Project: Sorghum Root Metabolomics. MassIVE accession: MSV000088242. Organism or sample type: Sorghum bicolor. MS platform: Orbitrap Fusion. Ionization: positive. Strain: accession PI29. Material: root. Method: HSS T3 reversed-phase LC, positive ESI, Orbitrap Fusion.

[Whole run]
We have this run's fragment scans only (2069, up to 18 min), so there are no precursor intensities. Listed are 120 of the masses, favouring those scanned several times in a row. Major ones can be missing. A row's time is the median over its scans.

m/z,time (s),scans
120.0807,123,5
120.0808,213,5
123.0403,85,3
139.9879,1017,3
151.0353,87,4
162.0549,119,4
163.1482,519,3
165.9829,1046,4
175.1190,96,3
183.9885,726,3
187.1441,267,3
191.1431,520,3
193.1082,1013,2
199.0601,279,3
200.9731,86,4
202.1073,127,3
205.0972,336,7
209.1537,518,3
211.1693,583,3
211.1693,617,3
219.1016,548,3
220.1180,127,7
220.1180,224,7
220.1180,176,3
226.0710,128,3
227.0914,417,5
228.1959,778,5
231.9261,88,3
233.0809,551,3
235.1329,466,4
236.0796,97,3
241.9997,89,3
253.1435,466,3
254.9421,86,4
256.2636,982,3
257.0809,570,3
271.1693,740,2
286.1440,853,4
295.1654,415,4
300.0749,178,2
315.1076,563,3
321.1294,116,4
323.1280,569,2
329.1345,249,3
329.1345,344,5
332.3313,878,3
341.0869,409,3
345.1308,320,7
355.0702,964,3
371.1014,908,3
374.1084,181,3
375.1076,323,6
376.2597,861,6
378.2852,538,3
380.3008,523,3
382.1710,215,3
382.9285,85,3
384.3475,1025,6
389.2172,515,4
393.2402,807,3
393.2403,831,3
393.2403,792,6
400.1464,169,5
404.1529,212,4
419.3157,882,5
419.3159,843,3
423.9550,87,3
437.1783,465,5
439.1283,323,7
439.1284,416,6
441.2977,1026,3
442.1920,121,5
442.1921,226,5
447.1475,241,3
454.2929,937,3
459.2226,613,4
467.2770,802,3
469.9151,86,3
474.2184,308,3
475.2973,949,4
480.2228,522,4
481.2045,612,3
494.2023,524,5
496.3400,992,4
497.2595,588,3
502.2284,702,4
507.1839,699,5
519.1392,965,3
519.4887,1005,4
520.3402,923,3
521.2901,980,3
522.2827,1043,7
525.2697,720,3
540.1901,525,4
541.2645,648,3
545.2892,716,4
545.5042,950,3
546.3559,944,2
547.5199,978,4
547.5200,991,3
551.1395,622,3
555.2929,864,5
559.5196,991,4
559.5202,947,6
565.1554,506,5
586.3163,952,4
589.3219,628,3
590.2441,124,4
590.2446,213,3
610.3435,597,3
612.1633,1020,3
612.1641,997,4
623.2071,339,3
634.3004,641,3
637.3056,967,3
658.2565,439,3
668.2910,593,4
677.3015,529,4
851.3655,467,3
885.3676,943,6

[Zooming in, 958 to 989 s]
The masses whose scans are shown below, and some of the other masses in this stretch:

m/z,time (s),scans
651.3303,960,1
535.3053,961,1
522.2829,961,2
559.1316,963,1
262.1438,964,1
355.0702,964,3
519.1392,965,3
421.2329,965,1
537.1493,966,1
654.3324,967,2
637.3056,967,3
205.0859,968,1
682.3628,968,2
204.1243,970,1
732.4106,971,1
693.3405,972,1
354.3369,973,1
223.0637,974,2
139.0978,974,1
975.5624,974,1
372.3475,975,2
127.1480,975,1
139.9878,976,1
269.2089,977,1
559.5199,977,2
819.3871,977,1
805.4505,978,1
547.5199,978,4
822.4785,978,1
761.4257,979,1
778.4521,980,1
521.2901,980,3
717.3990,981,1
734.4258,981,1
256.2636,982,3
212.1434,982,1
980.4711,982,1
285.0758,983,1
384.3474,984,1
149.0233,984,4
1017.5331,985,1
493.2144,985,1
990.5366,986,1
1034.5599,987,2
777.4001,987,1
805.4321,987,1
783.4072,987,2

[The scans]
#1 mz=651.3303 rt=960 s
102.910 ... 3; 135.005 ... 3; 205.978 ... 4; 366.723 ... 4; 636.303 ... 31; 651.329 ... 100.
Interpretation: [M+Na]+ of C39H48O7; a weak lead is CC(O)COc1ccc(C(C)(C)c2ccc(OCC(O)COc3ccc(C(C)(C)c4ccc(OCC(C)O)cc4)cc3)cc2)cc1 or something close to it. Confidence 0.50. Class: Benzene and substituted derivatives. This ion alone may not settle the call.

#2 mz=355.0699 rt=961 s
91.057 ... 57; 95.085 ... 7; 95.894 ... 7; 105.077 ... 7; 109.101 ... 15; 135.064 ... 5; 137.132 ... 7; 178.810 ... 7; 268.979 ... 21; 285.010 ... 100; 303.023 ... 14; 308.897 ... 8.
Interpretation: Small ions: 137.132 C10H17+, 109.101 C8H13+, 95.085 C7H11+. No formula scored well. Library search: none.

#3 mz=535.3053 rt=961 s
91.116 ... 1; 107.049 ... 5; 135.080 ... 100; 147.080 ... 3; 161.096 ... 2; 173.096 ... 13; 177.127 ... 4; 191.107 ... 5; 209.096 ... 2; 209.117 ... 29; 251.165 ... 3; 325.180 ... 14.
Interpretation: Small ions: 135.080 C9H11O+, 107.049 C7H7O+. No formula scored well. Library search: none.

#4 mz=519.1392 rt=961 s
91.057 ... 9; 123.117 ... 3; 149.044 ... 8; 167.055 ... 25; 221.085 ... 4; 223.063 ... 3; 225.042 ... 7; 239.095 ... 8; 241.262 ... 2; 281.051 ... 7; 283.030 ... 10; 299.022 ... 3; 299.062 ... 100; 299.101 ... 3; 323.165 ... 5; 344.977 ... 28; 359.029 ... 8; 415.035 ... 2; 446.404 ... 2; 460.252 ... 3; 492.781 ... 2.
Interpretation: Likely siloxane background ion. Confidence 0.95.

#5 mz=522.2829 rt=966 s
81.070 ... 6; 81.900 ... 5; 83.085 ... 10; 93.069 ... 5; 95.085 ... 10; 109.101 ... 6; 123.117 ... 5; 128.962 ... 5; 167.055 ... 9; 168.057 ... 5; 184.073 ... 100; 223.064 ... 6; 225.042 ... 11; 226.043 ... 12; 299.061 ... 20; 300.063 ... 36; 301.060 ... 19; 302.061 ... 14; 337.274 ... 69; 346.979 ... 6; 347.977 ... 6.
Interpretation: Likely formula C24H44NO9P ([M+H]+, ion C24H45NO9P+). Confidence 0.88. Class: Glycerophospholipids.

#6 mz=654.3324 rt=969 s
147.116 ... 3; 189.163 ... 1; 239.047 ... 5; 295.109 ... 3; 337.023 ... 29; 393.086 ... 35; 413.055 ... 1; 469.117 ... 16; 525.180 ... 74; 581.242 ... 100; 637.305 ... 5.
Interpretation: [M+NH4]+ of C33H50O8P2, probably CC(C)(C)c1ccc(OP2(=O)OCC3(CO2)COP(=O)(Oc2ccc(C(C)(C)C)cc2C(C)(C)C)OC3)c(C(C)(C)C)c1. Confidence 0.72. Class: Organic phosphoric acids and derivatives.
Ranked candidates for C33H50O8P2 [M+NH4]+: CC(C)(C)c1ccc(OP2(=O)OCC3(CO2)COP(=O)(Oc2ccc(C(C)(C)C)cc2C(C)(C)C)OC3)c(C(C)(C)C)c1: 0.72 | none of these: 0.28

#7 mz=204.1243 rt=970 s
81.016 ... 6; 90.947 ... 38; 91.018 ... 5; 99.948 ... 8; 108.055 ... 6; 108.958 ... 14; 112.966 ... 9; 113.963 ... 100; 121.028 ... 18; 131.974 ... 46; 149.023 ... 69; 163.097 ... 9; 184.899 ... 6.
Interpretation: Best ion formula, uncertain: C10H14N5+. The call may need more than this one scan. Much of the strong signal is not assigned to this ion.

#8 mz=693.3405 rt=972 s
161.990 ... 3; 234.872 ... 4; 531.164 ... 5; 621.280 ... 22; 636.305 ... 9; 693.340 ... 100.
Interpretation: Best ion formula, uncertain: C41H50NaO8+. This ion alone may not settle the call. Confidence 0.68.

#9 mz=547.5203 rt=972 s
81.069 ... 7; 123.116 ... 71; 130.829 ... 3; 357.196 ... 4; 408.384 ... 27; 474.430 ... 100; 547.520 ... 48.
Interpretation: Likely formula C35H66N2O2 ([M+H]+, ion C35H67N2O2+). Confidence 0.91.
Ranked candidates for C35H66N2O2 [M+H]+: CCCCCCCCCCCCCCCCCCCCCCC1CC(=O)N(C2CC(C)(C)NC(C)(C)C2)C1=O (in silico): 0.18 | CCCCCCCCCCCCCCCCC(C)C(C)CC1C(=O)N(C2CC(C)(C)NC(C)(C)C2)C(=O)C1C: 0.05 | CCCCCCCCCCCCCCCCCCC(C)CC1C(=O)N(C2CC(C)(C)NC(C)(C)C2)C(=O)C1C: 0.04 | none of these: 0.73

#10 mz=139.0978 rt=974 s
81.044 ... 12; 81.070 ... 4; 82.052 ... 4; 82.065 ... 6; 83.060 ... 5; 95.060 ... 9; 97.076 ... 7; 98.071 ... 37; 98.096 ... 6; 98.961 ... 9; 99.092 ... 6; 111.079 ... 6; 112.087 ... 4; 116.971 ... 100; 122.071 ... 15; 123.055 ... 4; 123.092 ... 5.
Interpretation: Precursor loses NH3 to 122.071. Composition C6H11N4+; not identified further. Much of the strong signal is not assigned to this ion.

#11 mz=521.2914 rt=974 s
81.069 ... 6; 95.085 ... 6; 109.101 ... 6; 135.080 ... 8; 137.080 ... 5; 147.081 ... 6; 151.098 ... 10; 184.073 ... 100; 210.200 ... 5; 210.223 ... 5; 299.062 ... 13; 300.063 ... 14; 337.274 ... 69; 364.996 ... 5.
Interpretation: Small ions: 151.098 C7H11N4+, 135.080 C9H11O+, 109.101 C8H13+, 95.085 C7H11+, 81.069 C6H9+. No formula scored well. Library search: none.

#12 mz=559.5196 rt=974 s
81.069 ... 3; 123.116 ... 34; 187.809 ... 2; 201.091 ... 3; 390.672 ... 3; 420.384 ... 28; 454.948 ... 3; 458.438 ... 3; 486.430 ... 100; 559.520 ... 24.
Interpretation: Best ion formula, uncertain: C34H68N2NaO2+. This ion alone may not settle the call.

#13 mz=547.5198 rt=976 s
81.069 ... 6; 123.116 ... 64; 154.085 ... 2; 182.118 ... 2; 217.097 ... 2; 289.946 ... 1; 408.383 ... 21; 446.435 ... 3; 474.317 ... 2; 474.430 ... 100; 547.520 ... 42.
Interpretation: Composition C35H67N2O2+; not identified further. Confidence 0.93.

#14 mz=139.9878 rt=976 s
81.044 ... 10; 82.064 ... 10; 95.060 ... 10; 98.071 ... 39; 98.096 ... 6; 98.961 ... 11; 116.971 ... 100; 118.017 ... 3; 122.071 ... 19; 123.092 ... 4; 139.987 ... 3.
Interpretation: No formula scored well. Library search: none.

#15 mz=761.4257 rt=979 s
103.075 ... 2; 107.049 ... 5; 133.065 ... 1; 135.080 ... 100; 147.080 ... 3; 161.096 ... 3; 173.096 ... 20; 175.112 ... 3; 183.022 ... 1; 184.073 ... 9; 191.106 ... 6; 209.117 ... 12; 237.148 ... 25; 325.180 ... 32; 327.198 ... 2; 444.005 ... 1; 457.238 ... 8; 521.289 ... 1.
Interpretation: Small ions: 135.080 C9H11O+, 107.049 C7H7O+. No formula scored well. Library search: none.

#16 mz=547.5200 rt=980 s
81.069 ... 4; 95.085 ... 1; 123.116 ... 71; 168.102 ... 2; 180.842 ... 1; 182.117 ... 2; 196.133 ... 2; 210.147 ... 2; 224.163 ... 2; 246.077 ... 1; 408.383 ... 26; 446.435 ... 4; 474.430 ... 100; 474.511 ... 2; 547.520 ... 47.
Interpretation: Composition C35H67N2O2+; not identified further. Confidence 0.93.

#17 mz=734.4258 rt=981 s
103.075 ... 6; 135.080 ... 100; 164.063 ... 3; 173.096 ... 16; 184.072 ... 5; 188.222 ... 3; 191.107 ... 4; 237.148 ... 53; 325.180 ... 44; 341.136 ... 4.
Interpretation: Small ions: 135.080 C9H11O+, 103.075 C5H11O2+. No formula scored well. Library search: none.

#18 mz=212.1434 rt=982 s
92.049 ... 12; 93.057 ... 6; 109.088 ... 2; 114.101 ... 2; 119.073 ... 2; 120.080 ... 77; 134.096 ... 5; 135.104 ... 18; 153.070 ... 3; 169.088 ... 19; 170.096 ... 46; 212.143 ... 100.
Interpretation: Precursor loses C3H6 to 170.096. Tentatively N-phenyl-4-propan-2-ylaniline, CC(C)c1ccc(Nc2ccccc2)cc1 (C15H17N, [M+H]+). Confidence 0.69. Class: Benzene and substituted derivatives.
Ranked candidates for C15H17N [M+H]+: N-phenyl-4-propan-2-ylaniline, CC(C)c1ccc(Nc2ccccc2)cc1: 0.69 | none of these: 0.31

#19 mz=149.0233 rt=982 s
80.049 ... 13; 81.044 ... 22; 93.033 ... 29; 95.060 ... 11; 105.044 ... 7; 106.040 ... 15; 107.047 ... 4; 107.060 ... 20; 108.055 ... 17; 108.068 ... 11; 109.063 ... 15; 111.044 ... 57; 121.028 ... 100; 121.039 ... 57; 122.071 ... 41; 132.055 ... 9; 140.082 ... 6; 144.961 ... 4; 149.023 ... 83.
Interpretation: Precursor loses CO to 121.028. Composition C8H5O3+; not identified further. Much of the strong signal is not assigned to this ion.

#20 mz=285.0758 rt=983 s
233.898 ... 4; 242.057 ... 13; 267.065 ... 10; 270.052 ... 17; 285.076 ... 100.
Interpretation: Precursor loses H2O to 267.065. [M+H]+ of C16H12O5; a weak lead is Acacetin, COc1ccc(-c2cc(=O)c3c(O)cc(O)cc3o2)cc1 or something close to it. Confidence 0.54.
Ranked candidates for C16H12O5 [M+H]+: Acacetin, COc1ccc(-c2cc(=O)c3c(O)cc(O)cc3o2)cc1: 0.21 | Genkwanin, COc1cc(O)c2c(=O)cc(-c3ccc(O)cc3)oc2c1: 0.08 | none of these: 0.71

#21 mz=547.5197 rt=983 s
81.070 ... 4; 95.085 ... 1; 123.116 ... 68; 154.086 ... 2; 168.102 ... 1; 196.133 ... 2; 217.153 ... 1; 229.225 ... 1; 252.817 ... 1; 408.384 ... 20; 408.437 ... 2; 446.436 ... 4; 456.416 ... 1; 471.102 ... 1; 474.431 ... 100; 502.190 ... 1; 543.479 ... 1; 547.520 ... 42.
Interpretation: Likely formula C35H66N2O2 ([M+H]+, ion C35H67N2O2+).

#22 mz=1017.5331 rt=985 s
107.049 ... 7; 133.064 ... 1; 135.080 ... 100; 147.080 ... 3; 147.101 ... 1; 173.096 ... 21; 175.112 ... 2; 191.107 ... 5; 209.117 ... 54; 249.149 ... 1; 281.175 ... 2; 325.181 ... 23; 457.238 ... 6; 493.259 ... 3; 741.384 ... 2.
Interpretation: Small ions: 135.080 C9H11O+, 107.049 C7H7O+. No formula scored well. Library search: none.

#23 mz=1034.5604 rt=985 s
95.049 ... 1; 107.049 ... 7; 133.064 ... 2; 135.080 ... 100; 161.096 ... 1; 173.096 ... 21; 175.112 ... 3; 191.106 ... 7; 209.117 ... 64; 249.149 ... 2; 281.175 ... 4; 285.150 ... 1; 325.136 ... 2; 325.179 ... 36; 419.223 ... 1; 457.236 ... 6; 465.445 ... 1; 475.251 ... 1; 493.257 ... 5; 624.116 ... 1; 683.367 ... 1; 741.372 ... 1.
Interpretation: Small ions: 135.080 C9H11O+, 107.049 C7H7O+. No formula scored well. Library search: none.

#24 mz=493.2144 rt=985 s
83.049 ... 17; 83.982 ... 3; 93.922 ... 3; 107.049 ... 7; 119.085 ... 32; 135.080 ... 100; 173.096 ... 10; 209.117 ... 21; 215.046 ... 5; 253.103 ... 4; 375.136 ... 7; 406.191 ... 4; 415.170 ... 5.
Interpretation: Small ions: 135.080 C9H11O+, 119.085 C9H11+, 107.049 C7H7O+, 83.049 C5H7O+. No formula scored well. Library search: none.

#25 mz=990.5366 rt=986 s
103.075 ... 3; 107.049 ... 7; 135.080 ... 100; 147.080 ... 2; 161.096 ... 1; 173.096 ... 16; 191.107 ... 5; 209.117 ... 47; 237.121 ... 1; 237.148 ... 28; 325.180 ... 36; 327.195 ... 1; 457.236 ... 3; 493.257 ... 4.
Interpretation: Small ions: 135.080 C9H11O+, 107.049 C7H7O+. No formula scored well. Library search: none.

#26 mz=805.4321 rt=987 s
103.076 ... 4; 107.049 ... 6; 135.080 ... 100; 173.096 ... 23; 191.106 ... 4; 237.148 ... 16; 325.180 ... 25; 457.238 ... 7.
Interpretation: Small ions: 135.080 C9H11O+, 107.049 C7H7O+. No formula scored well. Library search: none.

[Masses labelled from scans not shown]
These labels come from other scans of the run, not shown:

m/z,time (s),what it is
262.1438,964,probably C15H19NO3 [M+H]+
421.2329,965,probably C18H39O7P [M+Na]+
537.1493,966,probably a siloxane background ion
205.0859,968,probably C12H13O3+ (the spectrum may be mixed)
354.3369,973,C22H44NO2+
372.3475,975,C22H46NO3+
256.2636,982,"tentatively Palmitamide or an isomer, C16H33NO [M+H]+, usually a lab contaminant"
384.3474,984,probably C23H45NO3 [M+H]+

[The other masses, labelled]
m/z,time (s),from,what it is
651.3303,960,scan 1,"tentatively CC(O)COc1ccc(C(C)(C)c2ccc(OCC(O)COc3ccc(C(C)(C)c4ccc(OCC(C)O)cc4)cc3)cc2)cc1 or an isomer, C39H48O7 [M+Na]+, usually a lab contaminant"
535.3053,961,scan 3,unknown
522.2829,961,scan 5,probably C24H44NO9P [M+H]+
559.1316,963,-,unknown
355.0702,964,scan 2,unknown
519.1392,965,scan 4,probably a siloxane background ion
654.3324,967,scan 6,"likely CC(C)(C)c1ccc(OP2(=O)OCC3(CO2)COP(=O)(Oc2ccc(C(C)(C)C)cc2C(C)(C)C)OC3)c(C(C)(C)C)c1, C33H50O8P2 [M+NH4]+, usually a lab contaminant"
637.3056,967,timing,"probably [M+H]+ of the molecule that gives 654.3324 (C33H50O8P2), usually a lab contaminant"
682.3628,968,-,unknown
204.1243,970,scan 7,tentatively C10H14N5+ (the spectrum may be mixed)
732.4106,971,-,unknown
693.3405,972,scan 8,tentatively C41H50NaO8+
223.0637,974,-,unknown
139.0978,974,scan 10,probably C6H11N4+ (the spectrum may be mixed)
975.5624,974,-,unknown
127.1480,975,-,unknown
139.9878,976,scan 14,unknown
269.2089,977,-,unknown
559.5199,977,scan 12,tentatively C34H68N2NaO2+
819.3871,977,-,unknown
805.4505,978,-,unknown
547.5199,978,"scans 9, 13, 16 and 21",probably C35H66N2O2 [M+H]+
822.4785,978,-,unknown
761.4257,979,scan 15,unknown
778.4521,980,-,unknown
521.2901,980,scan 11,unknown
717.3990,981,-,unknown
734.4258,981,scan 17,unknown
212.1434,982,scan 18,"tentatively N-phenyl-4-propan-2-ylaniline, C15H17N [M+H]+, usually a lab contaminant"
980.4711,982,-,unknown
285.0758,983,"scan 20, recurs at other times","tentatively Acacetin or an isomer, C16H12O5 [M+H]+ (perhaps background, or a peak's tail)"
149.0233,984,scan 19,probably C8H5O3+ (the spectrum may be mixed)
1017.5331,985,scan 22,unknown
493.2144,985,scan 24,unknown
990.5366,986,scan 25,unknown
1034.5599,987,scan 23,unknown
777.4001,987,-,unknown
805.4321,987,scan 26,unknown
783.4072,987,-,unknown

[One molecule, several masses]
- At 967 s, 2 masses probably come from one molecule, likely CC(C)(C)c1ccc(OP2(=O)OCC3(CO2)COP(=O)(Oc2ccc(C(C)(C)C)cc2C(C)(C)C)OC3)c(C(C)(C)C)c1 (C33H50O8P2), usually a lab contaminant: 654.3324 [M+NH4]+ and 637.3056 [M+H]+.